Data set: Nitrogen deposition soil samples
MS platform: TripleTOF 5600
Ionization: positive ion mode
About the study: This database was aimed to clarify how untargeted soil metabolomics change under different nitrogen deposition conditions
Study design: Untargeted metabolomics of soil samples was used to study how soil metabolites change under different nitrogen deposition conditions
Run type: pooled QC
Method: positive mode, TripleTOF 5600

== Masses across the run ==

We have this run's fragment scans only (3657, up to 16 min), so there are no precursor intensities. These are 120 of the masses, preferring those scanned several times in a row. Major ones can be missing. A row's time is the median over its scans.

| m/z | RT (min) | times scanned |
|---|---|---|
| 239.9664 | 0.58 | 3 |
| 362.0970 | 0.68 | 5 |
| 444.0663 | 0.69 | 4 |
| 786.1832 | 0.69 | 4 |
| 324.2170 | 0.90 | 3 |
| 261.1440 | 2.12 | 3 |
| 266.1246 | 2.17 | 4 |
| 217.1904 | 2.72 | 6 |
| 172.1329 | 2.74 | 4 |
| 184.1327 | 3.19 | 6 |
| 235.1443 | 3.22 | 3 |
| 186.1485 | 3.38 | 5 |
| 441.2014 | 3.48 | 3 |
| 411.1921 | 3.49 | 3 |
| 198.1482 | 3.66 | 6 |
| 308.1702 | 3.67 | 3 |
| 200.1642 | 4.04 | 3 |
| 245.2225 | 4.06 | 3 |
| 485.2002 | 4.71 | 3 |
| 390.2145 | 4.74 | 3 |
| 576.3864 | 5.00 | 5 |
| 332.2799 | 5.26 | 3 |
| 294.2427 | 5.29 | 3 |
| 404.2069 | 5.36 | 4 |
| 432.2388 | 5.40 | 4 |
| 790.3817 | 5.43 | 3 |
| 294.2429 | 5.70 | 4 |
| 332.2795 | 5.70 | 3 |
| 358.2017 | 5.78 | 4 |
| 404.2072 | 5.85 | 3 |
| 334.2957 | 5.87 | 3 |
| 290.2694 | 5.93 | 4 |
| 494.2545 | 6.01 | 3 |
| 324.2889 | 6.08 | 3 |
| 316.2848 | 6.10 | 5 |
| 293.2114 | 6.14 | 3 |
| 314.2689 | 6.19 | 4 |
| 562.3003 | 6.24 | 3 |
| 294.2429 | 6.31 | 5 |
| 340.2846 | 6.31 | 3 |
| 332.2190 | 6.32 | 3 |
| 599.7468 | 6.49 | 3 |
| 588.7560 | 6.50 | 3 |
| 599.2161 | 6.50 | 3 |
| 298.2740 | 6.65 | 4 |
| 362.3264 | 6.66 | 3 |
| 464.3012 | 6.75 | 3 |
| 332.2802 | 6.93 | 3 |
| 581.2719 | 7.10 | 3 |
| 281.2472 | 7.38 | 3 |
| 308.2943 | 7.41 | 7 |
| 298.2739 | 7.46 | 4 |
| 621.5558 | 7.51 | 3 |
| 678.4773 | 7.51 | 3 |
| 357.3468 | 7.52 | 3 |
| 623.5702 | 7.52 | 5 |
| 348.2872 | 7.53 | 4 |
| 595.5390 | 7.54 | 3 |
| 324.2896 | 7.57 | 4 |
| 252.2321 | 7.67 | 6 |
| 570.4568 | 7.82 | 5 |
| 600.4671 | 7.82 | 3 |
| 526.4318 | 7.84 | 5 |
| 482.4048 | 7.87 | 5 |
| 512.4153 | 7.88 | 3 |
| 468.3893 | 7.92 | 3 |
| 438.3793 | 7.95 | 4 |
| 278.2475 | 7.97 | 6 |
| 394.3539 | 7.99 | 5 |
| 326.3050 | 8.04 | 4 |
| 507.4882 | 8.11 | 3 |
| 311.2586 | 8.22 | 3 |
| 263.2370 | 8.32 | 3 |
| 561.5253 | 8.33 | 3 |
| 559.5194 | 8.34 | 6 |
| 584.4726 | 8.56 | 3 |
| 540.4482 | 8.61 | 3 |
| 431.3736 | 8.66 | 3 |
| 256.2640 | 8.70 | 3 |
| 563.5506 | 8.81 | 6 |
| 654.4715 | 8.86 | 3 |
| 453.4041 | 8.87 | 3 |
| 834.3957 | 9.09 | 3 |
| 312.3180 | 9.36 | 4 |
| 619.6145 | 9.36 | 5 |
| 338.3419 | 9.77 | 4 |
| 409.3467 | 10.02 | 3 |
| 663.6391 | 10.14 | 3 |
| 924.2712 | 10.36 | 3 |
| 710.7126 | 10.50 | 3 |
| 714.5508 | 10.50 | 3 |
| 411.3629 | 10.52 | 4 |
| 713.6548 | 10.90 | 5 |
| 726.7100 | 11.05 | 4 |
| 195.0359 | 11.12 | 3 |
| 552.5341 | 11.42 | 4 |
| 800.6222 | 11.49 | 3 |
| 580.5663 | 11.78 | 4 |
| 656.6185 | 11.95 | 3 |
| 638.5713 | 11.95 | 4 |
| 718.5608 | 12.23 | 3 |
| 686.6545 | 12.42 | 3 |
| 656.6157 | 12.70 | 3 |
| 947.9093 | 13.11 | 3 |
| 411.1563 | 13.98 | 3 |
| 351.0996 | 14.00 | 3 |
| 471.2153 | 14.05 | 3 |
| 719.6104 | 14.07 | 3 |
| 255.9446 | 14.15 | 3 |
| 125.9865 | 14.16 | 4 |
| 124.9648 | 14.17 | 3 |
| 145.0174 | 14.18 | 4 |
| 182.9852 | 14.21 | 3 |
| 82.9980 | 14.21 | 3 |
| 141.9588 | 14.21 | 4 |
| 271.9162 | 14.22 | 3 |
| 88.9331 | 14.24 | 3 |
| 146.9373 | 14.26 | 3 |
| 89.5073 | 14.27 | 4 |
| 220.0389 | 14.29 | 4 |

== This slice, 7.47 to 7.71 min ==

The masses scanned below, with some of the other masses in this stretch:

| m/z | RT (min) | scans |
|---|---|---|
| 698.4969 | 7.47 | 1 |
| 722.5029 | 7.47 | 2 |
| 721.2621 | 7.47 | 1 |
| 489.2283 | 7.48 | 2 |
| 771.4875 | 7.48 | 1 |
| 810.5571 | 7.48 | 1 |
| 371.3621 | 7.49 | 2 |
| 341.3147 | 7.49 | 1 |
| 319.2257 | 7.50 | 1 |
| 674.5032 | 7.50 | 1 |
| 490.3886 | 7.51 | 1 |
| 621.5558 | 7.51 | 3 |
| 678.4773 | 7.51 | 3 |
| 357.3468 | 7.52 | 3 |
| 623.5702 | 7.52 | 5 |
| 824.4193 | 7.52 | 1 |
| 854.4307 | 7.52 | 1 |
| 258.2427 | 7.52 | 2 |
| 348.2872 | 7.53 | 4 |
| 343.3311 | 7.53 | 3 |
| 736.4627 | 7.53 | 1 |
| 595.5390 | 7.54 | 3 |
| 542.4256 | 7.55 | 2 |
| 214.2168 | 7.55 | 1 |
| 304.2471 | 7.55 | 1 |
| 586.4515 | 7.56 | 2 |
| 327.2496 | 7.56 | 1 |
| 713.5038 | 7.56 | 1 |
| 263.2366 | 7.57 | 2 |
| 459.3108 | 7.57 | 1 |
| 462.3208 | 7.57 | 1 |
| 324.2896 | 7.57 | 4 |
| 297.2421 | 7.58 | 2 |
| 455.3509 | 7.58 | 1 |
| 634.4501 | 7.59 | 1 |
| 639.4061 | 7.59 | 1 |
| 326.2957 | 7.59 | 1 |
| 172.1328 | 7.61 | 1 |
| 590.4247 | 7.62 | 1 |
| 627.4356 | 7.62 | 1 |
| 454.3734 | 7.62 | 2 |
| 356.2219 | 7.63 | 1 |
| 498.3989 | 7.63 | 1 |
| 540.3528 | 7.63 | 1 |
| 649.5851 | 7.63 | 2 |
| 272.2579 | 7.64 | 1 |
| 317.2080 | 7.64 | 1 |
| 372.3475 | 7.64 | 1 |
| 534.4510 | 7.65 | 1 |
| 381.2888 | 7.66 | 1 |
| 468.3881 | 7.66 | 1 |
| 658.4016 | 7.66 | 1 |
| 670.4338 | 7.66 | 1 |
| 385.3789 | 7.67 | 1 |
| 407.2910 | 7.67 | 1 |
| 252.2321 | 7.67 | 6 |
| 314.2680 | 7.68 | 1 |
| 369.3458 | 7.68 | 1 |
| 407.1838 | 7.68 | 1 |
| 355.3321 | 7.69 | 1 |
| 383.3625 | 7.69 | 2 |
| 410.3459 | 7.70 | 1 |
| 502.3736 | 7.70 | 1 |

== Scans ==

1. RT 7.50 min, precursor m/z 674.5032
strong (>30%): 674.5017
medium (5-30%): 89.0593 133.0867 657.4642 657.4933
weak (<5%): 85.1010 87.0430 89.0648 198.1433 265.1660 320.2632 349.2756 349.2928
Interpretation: Best ion formula, uncertain: C33H72NO12+. This spectrum alone may not be enough to confirm it.

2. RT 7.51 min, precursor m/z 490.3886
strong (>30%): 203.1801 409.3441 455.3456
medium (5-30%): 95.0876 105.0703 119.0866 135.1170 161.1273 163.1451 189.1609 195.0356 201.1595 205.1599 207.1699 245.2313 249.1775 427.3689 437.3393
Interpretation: The ion is C30H52NO4+.
Peaks: 105.0703 C8H9+; 119.0866 C9H11+; 135.1170 C10H15+; 203.1801 C15H23+; 205.1599 C14H21O+; 409.3441 C29H45O+; 437.3393 C30H45O2+ (loss of 2 H2O + NH3)

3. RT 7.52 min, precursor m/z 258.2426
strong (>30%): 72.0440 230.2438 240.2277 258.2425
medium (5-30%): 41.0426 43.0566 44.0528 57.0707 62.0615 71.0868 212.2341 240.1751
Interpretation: The ion is C15H32NO2+. A better scan would help confirm this.

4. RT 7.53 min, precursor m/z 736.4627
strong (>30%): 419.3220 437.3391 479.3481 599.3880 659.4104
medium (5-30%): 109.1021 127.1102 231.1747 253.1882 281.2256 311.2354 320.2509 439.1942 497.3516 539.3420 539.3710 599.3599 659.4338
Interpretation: Best ion formula, uncertain: C40H66NO11+. A better scan would help confirm this.
Peaks: 109.1021 C8H13+; 231.1747 C16H23O+; 281.2256 C21H29+; 311.2354 C22H31O+; 320.2509 C24H32+•; 437.3391 C30H45O2+; 439.1942 C22H31O9+; 497.3516 C31H47NO4+•; 539.3420 C26H51O11+; 539.3710 C34H51O5+; 659.4338 C35H63O11+ (loss of C5H3N)

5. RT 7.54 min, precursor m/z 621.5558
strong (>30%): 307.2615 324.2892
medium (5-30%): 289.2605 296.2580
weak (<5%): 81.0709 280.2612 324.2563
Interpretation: Best ion formula, uncertain: C38H73N2O4+.
Peaks: 296.2580 C18H34NO2+; 324.2892 C20H38NO2+

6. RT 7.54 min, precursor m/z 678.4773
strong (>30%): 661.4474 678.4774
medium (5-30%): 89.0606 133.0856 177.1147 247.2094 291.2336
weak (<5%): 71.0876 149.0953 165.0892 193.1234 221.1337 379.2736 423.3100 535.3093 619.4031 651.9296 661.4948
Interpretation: The ion is C35H68NO11+. A better scan would help confirm this.

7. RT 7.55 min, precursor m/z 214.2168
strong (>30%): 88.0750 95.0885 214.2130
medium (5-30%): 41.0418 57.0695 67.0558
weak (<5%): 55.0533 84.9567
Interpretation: Fragments with one fitting formula: 88.0750 C4H10NO+, 57.0695 C4H9+, 55.0533 C4H7+.

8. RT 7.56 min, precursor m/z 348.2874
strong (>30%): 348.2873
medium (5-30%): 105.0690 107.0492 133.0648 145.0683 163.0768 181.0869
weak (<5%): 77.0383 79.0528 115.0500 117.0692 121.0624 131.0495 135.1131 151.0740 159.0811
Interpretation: Fragments with one fitting formula: 115.0500 C4H7N2O2+, 77.0383 C6H5+.

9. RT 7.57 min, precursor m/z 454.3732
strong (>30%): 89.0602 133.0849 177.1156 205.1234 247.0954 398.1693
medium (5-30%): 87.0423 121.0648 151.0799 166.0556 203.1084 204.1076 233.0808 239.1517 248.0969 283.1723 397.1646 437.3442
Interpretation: The ion is C23H52NO7+. A better scan would help confirm this.

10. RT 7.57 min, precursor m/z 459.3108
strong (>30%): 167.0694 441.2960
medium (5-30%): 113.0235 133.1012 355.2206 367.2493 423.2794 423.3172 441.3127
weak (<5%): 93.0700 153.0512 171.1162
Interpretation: The ion is C28H43O5+. A better scan would help confirm this.

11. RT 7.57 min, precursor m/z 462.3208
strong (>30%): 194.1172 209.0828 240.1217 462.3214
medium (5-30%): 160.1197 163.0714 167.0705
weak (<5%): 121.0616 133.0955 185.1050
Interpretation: Likely CCCCCC1CCC(C)CCCCC(=O)N(C)C(Cc2ccc(OCCO)cc2)C(=O)O1 (C27H43NO5, [M+H]+).
Candidates for C27H43NO5 [M+H]+, with the chance of each: 0.71 CCCCCC1CCC(C)CCCCC(=O)N(C)C(Cc2ccc(OCCO)cc2)C(=O)O1; 0.29 other
Peaks: 167.0705 C9H11O3+; 194.1172 C11H16NO2+; 209.0828 C14H11NO+•; 240.1217 C12H18NO4+; 462.3214 C27H44NO5+ precursor

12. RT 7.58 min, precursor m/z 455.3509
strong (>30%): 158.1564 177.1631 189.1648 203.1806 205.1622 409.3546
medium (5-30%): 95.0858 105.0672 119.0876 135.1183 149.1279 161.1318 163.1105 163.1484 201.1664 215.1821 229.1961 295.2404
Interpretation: The ion is C30H47O3+.

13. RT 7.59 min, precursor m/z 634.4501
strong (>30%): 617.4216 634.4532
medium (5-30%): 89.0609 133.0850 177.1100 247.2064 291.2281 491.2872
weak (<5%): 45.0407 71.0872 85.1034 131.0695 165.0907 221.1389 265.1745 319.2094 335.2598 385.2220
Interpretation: Best ion formula, uncertain: C33H64NO10+. A better scan would help confirm this.

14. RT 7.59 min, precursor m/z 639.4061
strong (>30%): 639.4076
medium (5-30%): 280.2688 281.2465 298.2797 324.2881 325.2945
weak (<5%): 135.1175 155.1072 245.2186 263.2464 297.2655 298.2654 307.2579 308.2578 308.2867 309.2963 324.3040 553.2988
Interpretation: The ion is C33H60NaO10+. Another ion of the same compound would help confirm this.

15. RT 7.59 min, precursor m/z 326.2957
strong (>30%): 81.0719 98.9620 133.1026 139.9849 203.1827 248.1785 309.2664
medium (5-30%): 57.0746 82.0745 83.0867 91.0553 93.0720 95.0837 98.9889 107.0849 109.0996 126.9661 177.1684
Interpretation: Best ion formula, uncertain: C20H38NO2+. The selected precursor is its M+2 isotope peak.

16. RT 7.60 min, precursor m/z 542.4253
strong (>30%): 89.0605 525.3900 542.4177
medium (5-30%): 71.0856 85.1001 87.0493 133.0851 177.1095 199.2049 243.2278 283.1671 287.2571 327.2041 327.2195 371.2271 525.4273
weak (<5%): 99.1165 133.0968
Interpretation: Fragments with one fitting formula: 89.0605 C4H9O2+, 85.1001 C6H13+, 71.0856 C5H11+. Commonly read as 89.0605 (polyethylene glycol unit), though other structures fit. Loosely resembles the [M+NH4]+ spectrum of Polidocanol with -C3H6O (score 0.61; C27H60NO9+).

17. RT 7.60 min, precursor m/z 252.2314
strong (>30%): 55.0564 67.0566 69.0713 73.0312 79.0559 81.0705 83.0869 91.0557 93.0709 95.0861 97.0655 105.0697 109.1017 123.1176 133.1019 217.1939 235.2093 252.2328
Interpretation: Tentatively the lipid FA 16:2 amide (C16H29NO, [M+H]+).

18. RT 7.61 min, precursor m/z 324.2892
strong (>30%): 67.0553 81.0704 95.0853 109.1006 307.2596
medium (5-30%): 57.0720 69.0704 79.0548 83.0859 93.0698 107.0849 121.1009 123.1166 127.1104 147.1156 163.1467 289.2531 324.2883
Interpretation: The ion is C20H38NO2+.
Peaks: 67.0553 C5H7+; 69.0704 C5H9+; 79.0548 C6H7+; 81.0704 C6H9+; 83.0859 C6H11+; 93.0698 C7H9+; 95.0853 C7H11+; 107.0849 C8H11+; 109.1006 C8H13+; 121.1009 C9H13+; 123.1166 C9H15+; 289.2531 C20H33O+ (loss of H2O + NH3); 324.2883 C20H38NO2+ precursor

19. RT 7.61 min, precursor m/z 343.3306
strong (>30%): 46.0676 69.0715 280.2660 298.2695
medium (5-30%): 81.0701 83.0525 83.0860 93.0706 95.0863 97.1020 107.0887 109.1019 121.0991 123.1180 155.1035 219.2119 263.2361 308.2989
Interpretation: Fragments with one fitting formula: 123.1180 C9H15+, 109.1019 C8H13+, 97.1020 C7H13+, 95.0863 C7H11+, 93.0706 C7H9+, 83.0860 C6H11+, 81.0701 C6H9+.

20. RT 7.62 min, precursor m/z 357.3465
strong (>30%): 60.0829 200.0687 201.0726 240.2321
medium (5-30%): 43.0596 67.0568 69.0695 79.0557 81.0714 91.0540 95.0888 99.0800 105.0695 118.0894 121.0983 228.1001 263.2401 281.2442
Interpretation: Best ion formula, uncertain: C21H45N2O2+. A better scan would help confirm this. Much of the strong signal is not assigned to this ion.

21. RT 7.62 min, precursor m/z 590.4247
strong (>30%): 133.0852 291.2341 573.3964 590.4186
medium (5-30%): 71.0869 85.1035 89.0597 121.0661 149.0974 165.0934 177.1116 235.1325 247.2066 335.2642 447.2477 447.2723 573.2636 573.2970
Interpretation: Neutral losses: NH3 to 573.3964. Fragments with one fitting formula: 89.0597 C4H9O2+. Commonly read as 89.0597 (polyethylene glycol unit), though other structures fit. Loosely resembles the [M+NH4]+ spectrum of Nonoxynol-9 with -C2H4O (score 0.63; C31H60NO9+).

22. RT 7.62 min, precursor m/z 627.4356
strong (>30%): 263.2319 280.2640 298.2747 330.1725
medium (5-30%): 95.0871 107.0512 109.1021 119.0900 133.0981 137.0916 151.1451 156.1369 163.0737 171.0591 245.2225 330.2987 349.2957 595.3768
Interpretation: Best ion formula, uncertain: C37H59N2O6+.
Peaks: 109.1021 C8H13+; 133.0981 C5H13N2O2+; 137.0916 C4H13N2O3+; 245.2225 C13H29N2O2+; 263.2319 C13H31N2O3+; 280.2640 C18H34NO+; 298.2747 C18H36NO2+; 330.2987 C19H40NO3+; 349.2957 C19H41O5+

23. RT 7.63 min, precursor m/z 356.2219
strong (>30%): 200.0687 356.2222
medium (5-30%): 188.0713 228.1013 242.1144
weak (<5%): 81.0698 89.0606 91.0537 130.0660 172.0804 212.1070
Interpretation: The ion is C22H30NO3+.

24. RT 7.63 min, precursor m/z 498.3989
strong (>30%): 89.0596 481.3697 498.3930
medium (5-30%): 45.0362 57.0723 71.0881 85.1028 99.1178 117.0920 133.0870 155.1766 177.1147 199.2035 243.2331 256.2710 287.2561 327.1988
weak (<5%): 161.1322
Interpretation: Fragments with one fitting formula: 117.0920 C6H13O2+, 99.1178 C7H15+, 89.0596 C4H9O2+. Commonly read as 89.0596 (polyethylene glycol unit), though other structures fit.

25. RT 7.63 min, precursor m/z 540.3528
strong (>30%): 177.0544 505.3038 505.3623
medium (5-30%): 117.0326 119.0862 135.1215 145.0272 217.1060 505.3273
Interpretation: Ion C29H50NO8+, likely [M+NH4]+ of C29H46O8; structure open.

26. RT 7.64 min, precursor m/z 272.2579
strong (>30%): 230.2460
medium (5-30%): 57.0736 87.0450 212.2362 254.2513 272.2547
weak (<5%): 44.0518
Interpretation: The ion is C16H34NO2+. A better scan would help confirm this.

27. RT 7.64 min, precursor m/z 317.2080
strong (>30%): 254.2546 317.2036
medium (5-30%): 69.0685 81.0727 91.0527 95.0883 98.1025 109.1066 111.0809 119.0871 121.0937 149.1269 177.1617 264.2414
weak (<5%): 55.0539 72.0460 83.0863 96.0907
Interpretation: Fragments with one fitting formula: 111.0809 C7H11O+, 83.0863 C6H11+, 55.0539 C4H7+.

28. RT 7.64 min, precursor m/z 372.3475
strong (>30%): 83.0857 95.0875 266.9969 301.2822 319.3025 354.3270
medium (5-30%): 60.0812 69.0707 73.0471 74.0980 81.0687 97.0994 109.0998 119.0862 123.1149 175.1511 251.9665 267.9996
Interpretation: The ion is C22H46NO3+. Much of the strong signal is not assigned to this ion.

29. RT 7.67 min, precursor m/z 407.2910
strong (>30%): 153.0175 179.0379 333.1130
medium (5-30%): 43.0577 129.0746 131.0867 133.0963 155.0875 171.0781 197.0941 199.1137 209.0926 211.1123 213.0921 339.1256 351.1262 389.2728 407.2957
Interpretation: Fragments with one fitting formula: 133.0963 C5H13N2O2+, 131.0867 C10H11+.

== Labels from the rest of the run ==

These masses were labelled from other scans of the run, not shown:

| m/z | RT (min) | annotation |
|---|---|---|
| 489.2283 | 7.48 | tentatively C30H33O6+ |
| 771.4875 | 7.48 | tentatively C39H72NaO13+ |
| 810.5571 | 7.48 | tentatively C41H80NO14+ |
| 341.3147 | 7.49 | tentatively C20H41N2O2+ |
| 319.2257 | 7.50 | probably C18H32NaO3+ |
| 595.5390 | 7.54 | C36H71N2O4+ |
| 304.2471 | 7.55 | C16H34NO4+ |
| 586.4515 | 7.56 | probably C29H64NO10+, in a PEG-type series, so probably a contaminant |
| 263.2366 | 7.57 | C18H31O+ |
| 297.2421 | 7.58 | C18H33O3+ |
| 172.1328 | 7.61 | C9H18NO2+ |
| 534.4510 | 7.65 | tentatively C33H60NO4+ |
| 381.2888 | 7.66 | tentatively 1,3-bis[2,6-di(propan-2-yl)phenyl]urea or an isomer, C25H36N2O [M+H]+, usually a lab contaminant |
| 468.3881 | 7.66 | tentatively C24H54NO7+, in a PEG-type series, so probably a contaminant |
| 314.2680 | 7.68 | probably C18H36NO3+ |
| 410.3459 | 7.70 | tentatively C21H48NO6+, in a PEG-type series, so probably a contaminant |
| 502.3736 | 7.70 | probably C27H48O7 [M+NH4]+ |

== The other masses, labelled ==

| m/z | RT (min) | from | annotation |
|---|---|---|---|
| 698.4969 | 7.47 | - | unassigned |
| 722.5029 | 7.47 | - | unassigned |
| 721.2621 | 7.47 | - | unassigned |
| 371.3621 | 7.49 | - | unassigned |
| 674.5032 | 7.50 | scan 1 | tentatively C33H72NO12+ |
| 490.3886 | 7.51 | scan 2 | C30H52NO4+ |
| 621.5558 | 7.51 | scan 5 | tentatively C38H73N2O4+ |
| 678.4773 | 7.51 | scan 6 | probably C35H68NO11+ |
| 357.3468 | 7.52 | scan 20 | tentatively C21H45N2O2+ (the spectrum may be mixed) |
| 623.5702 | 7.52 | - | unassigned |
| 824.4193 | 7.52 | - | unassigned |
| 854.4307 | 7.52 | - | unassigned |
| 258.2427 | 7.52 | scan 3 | probably C15H32NO2+ |
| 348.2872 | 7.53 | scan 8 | unassigned |
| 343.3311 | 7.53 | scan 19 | unassigned |
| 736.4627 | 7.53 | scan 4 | tentatively C40H66NO11+ |
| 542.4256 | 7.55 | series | probably a PEG-type polymer or detergent, one of a series 44.026 Da apart in neutral mass |
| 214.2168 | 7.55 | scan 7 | unassigned |
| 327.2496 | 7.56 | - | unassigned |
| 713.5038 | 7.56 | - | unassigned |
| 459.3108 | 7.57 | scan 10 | probably C28H43O5+ |
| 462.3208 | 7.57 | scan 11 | likely CCCCCC1CCC(C)CCCCC(=O)N(C)C(Cc2ccc(OCCO)cc2)C(=O)O1, C27H43NO5 [M+H]+ |
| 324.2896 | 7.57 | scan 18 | C20H38NO2+ |
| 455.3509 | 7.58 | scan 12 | probably C30H47O3+ |
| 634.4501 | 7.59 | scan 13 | tentatively C33H64NO10+ |
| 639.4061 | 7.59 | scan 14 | probably C33H60NaO10+ |
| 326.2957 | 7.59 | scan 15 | perhaps an isotope peak of C20H38NO2+ |
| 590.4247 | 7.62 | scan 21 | unassigned |
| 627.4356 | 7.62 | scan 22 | tentatively C37H59N2O6+ |
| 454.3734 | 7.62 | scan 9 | probably C23H52NO7+, in a PEG-type series, so probably a contaminant |
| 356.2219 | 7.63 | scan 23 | probably C22H30NO3+ |
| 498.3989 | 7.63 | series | probably a PEG-type polymer or detergent, one of a series 44.026 Da apart in neutral mass |
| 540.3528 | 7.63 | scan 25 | probably C29H46O8 [M+NH4]+ |
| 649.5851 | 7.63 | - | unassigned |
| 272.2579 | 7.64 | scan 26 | probably C16H34NO2+ |
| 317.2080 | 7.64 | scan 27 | unassigned |
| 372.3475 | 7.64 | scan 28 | probably C22H46NO3+ (the spectrum may be mixed) |
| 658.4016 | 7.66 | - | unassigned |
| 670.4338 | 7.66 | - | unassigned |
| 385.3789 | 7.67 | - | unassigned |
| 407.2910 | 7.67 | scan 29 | unassigned |
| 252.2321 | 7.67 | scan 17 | tentatively FA 16:2 amide, C16H29NO [M+H]+ |
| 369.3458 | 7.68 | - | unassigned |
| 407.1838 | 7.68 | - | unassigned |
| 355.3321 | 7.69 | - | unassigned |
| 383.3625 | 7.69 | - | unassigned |